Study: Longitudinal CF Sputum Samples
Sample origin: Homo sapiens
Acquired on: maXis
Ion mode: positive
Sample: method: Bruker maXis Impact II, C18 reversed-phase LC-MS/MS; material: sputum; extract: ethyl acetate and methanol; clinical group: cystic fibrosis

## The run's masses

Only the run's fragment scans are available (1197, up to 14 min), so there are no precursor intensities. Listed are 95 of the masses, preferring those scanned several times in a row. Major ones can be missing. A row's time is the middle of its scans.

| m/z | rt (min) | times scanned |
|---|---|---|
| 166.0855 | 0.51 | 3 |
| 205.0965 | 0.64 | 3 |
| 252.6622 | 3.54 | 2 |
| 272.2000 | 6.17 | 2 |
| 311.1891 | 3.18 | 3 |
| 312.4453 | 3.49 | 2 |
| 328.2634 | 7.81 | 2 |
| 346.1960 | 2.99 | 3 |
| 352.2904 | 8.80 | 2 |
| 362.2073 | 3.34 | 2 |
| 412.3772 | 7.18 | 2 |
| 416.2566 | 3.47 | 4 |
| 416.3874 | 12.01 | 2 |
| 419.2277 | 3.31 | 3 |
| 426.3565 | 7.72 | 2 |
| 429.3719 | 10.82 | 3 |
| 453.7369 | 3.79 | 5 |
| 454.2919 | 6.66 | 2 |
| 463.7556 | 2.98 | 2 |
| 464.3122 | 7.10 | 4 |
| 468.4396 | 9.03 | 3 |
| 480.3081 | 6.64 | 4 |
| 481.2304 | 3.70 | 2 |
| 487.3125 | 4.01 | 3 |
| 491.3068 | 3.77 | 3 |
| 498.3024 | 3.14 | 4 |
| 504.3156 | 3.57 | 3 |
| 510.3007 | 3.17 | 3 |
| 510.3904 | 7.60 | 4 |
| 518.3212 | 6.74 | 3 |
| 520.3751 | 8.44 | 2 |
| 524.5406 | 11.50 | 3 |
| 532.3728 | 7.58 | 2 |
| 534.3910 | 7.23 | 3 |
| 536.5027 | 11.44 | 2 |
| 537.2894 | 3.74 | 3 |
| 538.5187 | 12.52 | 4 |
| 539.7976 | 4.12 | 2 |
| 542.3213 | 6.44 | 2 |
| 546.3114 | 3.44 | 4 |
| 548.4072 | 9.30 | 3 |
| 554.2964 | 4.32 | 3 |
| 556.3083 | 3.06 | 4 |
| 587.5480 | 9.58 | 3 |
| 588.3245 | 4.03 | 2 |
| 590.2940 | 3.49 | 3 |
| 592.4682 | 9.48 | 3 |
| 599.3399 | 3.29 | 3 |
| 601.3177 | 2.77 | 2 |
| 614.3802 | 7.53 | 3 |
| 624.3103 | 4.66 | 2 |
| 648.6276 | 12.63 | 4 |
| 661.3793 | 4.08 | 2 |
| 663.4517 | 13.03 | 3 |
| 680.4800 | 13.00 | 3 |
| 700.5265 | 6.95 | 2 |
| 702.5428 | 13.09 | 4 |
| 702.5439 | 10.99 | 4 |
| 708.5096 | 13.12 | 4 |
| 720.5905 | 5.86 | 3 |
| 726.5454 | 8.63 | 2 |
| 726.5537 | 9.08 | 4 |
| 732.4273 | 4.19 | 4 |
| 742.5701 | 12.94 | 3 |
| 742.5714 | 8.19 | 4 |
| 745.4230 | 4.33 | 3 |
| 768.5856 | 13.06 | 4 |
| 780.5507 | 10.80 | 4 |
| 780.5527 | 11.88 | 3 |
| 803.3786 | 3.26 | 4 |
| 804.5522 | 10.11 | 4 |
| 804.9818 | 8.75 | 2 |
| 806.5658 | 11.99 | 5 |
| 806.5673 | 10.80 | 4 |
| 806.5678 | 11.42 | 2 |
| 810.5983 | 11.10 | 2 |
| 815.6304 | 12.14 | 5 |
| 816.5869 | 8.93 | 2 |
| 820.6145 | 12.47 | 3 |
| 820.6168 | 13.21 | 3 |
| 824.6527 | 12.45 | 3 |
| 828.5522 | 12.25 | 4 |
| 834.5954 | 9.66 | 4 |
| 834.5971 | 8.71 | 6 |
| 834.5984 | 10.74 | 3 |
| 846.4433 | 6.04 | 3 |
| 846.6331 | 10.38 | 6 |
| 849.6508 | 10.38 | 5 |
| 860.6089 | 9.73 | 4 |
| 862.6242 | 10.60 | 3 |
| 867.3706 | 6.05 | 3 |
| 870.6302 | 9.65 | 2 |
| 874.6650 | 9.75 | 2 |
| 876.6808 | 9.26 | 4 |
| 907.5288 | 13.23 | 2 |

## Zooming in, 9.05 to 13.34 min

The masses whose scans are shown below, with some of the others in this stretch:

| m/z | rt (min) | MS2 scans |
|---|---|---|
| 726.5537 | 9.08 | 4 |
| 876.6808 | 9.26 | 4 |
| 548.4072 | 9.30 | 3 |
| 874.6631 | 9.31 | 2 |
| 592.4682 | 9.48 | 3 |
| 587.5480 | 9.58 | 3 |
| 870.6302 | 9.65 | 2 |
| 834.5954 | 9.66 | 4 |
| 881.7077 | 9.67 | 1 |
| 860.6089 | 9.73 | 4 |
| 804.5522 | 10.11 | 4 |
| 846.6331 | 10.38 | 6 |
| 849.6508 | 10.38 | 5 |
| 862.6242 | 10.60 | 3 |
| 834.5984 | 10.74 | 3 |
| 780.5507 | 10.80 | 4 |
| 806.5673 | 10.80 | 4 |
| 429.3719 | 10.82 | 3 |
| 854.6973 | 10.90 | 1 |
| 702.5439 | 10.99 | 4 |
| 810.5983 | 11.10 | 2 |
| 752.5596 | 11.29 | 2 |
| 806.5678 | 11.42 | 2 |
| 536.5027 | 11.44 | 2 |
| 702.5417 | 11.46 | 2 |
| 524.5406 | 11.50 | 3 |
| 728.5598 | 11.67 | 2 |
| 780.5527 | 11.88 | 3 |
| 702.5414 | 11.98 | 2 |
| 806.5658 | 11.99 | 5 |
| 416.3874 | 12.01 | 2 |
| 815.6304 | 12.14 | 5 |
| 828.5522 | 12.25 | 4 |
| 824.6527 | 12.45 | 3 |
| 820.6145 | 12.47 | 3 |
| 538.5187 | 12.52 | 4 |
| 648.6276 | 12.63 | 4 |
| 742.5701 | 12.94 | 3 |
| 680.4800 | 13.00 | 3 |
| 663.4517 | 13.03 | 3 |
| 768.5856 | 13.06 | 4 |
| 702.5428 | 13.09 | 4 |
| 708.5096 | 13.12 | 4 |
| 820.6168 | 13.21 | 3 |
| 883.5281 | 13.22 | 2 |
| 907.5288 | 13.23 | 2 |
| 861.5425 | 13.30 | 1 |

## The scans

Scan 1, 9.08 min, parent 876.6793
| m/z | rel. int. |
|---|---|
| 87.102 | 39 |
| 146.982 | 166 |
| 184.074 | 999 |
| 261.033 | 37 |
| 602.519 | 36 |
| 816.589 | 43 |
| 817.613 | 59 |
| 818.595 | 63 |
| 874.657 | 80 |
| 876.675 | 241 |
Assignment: Best ion formula, uncertain: C52H95NO7P+. A better scan would help confirm this.

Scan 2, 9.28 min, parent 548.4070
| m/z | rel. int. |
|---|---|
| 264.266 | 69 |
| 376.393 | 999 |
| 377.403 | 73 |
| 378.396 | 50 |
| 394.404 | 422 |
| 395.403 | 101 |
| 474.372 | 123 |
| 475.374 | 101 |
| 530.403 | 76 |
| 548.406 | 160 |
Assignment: Likely the lipid LPE O-24:2 (C29H58NO6P, [M+H]+). A better scan would help confirm this.
Fragment ions: m/z 376.393 C26H50N+; m/z 394.404 C26H52NO+; m/z 548.406 C29H59NO6P+ precursor

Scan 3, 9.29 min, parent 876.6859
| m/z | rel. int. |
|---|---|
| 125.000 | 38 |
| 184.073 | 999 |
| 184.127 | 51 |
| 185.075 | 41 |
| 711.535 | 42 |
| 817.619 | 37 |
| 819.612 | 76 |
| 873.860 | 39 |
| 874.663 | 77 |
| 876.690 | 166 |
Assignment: Tentatively the lipid PC O-44:6 (C52H94NO7P, [M+H]+). A better scan would help confirm this.

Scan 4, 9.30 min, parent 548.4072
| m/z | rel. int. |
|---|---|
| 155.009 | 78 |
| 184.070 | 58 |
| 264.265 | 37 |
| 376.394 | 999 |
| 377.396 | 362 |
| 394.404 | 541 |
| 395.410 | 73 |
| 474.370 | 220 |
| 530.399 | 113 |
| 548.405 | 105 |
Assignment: Likely the lipid LPE O-24:2 (C29H58NO6P, [M+H]+).
Fragment ions: m/z 155.009 C3H8O5P+; m/z 376.394 C26H50N+; m/z 394.404 C26H52NO+; m/z 474.370 C26H53NO4P+ (C3H6O2 lost); m/z 548.405 C29H59NO6P+ precursor

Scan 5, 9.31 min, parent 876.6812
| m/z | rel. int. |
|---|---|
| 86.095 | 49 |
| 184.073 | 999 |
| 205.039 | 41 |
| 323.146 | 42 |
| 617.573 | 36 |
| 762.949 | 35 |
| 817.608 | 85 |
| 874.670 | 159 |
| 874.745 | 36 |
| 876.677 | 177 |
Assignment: C52H95NO7P+; most likely C52H94NO7P as [M+H]+. No structure assigned.
Fragment ions: m/z 817.608 C49H86O7P+ (C3H9N lost)

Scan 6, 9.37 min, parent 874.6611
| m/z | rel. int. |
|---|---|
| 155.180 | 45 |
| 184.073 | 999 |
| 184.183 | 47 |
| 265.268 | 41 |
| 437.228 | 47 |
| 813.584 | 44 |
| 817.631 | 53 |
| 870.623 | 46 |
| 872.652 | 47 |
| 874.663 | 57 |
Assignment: Tentatively the lipid PC O-44:8 (C52H90NO7P, [M+H]+). The selected precursor is its M+2 isotope peak.

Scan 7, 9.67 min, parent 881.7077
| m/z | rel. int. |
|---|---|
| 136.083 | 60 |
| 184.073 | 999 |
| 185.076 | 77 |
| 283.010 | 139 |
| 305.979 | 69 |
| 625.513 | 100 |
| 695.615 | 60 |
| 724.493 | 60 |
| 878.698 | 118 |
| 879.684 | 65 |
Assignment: Best ion formula, uncertain: C51H98N2O7P+.

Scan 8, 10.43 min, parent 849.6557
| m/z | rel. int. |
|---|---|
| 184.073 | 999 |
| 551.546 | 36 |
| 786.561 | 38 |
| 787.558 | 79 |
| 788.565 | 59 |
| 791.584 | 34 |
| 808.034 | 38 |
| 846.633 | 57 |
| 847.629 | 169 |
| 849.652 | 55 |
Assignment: Tentatively the lipid PC O-42:6 (C50H90NO7P, [M+H]+). The selected precursor is its M+1 isotope peak.

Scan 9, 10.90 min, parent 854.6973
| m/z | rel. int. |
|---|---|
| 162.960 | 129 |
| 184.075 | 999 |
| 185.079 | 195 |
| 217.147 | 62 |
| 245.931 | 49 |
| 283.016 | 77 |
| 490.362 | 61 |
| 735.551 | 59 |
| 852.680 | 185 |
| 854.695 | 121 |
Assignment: C50H97NO7P+; most likely C50H96NO7P as [M+H]+. No structure assigned.
Fragment ions: m/z 490.362 C26H53NO5P+; m/z 854.695 C50H97NO7P+ precursor

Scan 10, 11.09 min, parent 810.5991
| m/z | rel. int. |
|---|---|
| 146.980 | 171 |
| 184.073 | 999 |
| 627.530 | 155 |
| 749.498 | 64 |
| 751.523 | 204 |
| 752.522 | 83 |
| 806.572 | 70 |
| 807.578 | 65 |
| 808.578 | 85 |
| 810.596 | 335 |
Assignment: Composition C44H86NNaO8P+; not identified further.
Fragment ions: m/z 751.523 C41H77NaO8P+ (C3H9N lost); m/z 810.596 C44H86NNaO8P+ precursor

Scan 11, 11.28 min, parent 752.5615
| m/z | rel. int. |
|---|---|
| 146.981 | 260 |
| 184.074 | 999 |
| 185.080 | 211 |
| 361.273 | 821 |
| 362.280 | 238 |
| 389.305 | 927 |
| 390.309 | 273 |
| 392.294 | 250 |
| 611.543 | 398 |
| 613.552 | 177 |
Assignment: Composition C43H79NO7P+; not identified further. Likely class: Glycerophospholipids.
Fragment ions: m/z 361.273 C23H37O3+; m/z 362.280 C19H41NO3P+; m/z 389.305 C25H41O3+; m/z 392.294 C27H38NO+; m/z 613.552 C41H73O3+

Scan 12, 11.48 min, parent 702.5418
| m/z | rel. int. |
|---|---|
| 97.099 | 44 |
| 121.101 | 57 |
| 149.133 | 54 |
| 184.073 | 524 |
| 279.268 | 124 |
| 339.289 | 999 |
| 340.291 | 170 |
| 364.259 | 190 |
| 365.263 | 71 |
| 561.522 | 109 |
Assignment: Composition C39H77NO7P+; not identified further. Likely class: Glycerophospholipids.
Fragment ions: m/z 121.101 C9H13+; m/z 149.133 C11H17+; m/z 279.268 C19H35O+; m/z 339.289 C21H39O3+; m/z 364.259 C18H39NO4P+; m/z 561.522 C37H69O3+

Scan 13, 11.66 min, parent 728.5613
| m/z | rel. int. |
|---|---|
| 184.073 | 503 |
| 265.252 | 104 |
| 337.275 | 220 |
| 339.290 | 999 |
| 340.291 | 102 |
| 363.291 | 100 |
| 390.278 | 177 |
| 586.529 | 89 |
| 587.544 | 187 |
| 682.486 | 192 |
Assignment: Composition C41H79NO7P+; not identified further. A better scan would help confirm this.
Fragment ions: m/z 265.252 C18H33O+; m/z 337.275 C24H35N+•; m/z 339.290 C21H39O3+; m/z 363.291 C26H37N+•; m/z 390.278 C27H36NO+; m/z 586.529 C35H73NO3P+

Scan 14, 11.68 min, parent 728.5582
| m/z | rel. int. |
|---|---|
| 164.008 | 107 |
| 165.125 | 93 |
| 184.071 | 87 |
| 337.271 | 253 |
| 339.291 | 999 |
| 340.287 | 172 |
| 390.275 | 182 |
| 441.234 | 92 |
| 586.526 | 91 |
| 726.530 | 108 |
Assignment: Composition C41H79NO7P+; not identified further. Likely class: Glycerophospholipids.
Fragment ions: m/z 337.271 C21H37O3+; m/z 339.291 C24H37N+•; m/z 390.275 C20H41NO4P+

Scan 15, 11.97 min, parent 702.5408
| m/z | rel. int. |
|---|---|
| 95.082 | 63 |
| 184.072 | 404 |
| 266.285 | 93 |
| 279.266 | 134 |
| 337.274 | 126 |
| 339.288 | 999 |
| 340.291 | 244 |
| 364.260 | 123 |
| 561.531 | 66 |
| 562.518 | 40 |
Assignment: Composition C39H77NO7P+; not identified further. Likely class: Glycerophospholipids.
Fragment ions: m/z 279.266 C19H35O+; m/z 339.288 C21H39O3+; m/z 364.260 C18H39NO4P+

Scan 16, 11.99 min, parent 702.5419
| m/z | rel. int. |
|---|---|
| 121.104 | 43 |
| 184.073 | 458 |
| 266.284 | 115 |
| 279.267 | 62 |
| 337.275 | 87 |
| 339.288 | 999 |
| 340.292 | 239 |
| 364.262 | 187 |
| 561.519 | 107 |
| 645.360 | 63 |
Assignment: Composition C39H77NO7P+; not identified further. Likely class: Glycerophospholipids.
Fragment ions: m/z 266.284 C18H36N+; m/z 279.267 C19H35O+; m/z 339.288 C21H39O3+; m/z 364.262 C25H34NO+; m/z 561.519 C37H69O3+

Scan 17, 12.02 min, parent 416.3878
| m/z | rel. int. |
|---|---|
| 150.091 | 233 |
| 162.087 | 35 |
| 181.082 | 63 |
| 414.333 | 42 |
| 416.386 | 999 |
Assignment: Composition C28H50NO+; not identified further. Likely class: Prenol lipids.
Fragment ions: m/z 150.091 C9H12NO+; m/z 416.386 C28H50NO+ precursor
Candidates for C28H49NO [M+H]+, with the chance of each: Cc1c(N)cc2c(c1C)OC(C)(CCCC(C)CCCC(C)CCCC(C)C)CC2, p=0.08; Cc1cc(N)c(C)c2c1OC(C)(CCCC(C)CCCC(C)CCCC(C)C)CC2, p=0.05; Cc1cc2c(c(C)c1O)CCC(C)(CCCC(C)CCCC(C)CCCC(C)C)N2, p=0.04; something else, p=0.83

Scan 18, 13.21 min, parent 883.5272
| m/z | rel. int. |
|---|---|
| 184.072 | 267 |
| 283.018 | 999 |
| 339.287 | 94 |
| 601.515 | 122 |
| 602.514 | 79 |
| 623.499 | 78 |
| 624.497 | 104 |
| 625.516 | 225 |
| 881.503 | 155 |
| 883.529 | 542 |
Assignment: C45H81NaO13P+; most likely C45H81O13P as [M+Na]+. No structure assigned. Likely class: Glycerophospholipids.
Fragment ions: m/z 283.018 C6H13NaO9P+; m/z 883.529 C45H81NaO13P+ precursor

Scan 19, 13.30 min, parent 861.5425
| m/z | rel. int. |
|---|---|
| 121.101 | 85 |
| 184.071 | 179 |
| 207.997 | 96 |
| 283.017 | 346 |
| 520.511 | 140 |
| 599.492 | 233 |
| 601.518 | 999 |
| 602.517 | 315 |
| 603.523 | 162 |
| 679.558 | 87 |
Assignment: Best ion formula, uncertain: C45H82O13P+. This ion alone may not settle the call.
Fragment ions: m/z 121.101 C9H13+; m/z 601.518 C39H69O4+

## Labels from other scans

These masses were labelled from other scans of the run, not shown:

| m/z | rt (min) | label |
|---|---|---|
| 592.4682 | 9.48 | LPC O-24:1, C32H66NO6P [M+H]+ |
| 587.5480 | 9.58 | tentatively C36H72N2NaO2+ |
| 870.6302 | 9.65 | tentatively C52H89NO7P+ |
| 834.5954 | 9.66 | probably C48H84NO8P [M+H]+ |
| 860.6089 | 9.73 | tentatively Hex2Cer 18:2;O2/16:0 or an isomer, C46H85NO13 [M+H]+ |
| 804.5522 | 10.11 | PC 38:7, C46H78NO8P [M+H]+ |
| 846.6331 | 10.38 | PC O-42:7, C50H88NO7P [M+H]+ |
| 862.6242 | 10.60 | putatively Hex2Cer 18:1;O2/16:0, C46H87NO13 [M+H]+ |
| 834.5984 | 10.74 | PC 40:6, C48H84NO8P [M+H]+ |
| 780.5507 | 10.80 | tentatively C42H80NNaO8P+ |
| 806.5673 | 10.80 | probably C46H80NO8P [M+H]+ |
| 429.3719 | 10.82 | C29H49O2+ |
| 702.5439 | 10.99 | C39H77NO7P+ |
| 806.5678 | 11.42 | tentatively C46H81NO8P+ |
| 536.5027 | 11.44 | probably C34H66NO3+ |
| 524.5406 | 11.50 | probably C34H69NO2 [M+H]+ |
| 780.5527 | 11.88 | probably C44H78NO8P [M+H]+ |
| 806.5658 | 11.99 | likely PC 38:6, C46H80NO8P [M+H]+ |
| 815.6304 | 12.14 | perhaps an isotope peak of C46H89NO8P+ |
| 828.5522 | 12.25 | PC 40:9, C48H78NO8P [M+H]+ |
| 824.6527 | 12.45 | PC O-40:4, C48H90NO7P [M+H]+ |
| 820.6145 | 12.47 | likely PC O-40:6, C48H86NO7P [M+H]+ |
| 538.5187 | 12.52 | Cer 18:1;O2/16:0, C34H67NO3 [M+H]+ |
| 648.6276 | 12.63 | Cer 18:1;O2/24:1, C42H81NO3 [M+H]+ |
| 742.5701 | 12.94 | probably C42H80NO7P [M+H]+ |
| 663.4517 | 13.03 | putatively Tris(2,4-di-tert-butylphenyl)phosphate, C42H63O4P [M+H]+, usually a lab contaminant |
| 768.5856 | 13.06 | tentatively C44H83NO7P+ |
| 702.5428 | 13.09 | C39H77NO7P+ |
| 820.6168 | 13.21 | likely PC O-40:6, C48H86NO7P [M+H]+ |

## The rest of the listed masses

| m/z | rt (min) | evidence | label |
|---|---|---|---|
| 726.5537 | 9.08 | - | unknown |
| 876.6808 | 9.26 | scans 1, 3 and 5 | tentatively PC O-44:6, C52H94NO7P [M+H]+ |
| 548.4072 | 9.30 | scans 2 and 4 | likely LPE O-24:2, C29H58NO6P [M+H]+ |
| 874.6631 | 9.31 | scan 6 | perhaps an isotope peak of C52H91NO7P+ |
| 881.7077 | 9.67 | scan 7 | tentatively C51H98N2O7P+ |
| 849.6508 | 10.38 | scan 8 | perhaps an isotope peak of C50H91NO7P+ |
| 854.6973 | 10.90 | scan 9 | probably C50H96NO7P [M+H]+ |
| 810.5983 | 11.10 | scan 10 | C44H86NNaO8P+ |
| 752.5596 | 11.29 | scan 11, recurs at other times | C43H79NO7P+ (perhaps background, or a peak's tail) |
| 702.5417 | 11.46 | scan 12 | C39H77NO7P+ |
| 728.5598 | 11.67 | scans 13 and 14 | probably C41H79NO7P+ |
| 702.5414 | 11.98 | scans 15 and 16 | C39H77NO7P+ |
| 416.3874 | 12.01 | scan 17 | C28H50NO+ |
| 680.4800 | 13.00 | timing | probably [M+NH4]+ of the molecule that gives 663.4517 (putatively Tris(2,4-di-tert-butylphenyl)phosphate), usually a lab contaminant |
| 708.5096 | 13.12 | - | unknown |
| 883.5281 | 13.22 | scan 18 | probably C45H81O13P [M+Na]+ |
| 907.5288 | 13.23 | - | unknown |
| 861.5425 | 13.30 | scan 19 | tentatively C45H82O13P+ |

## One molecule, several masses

- At 13.03 min, 2 masses probably come from one molecule, putatively Tris(2,4-di-tert-butylphenyl)phosphate (C42H63O4P), usually a lab contaminant: 663.4517 [M+H]+ and 680.4800 [M+NH4]+.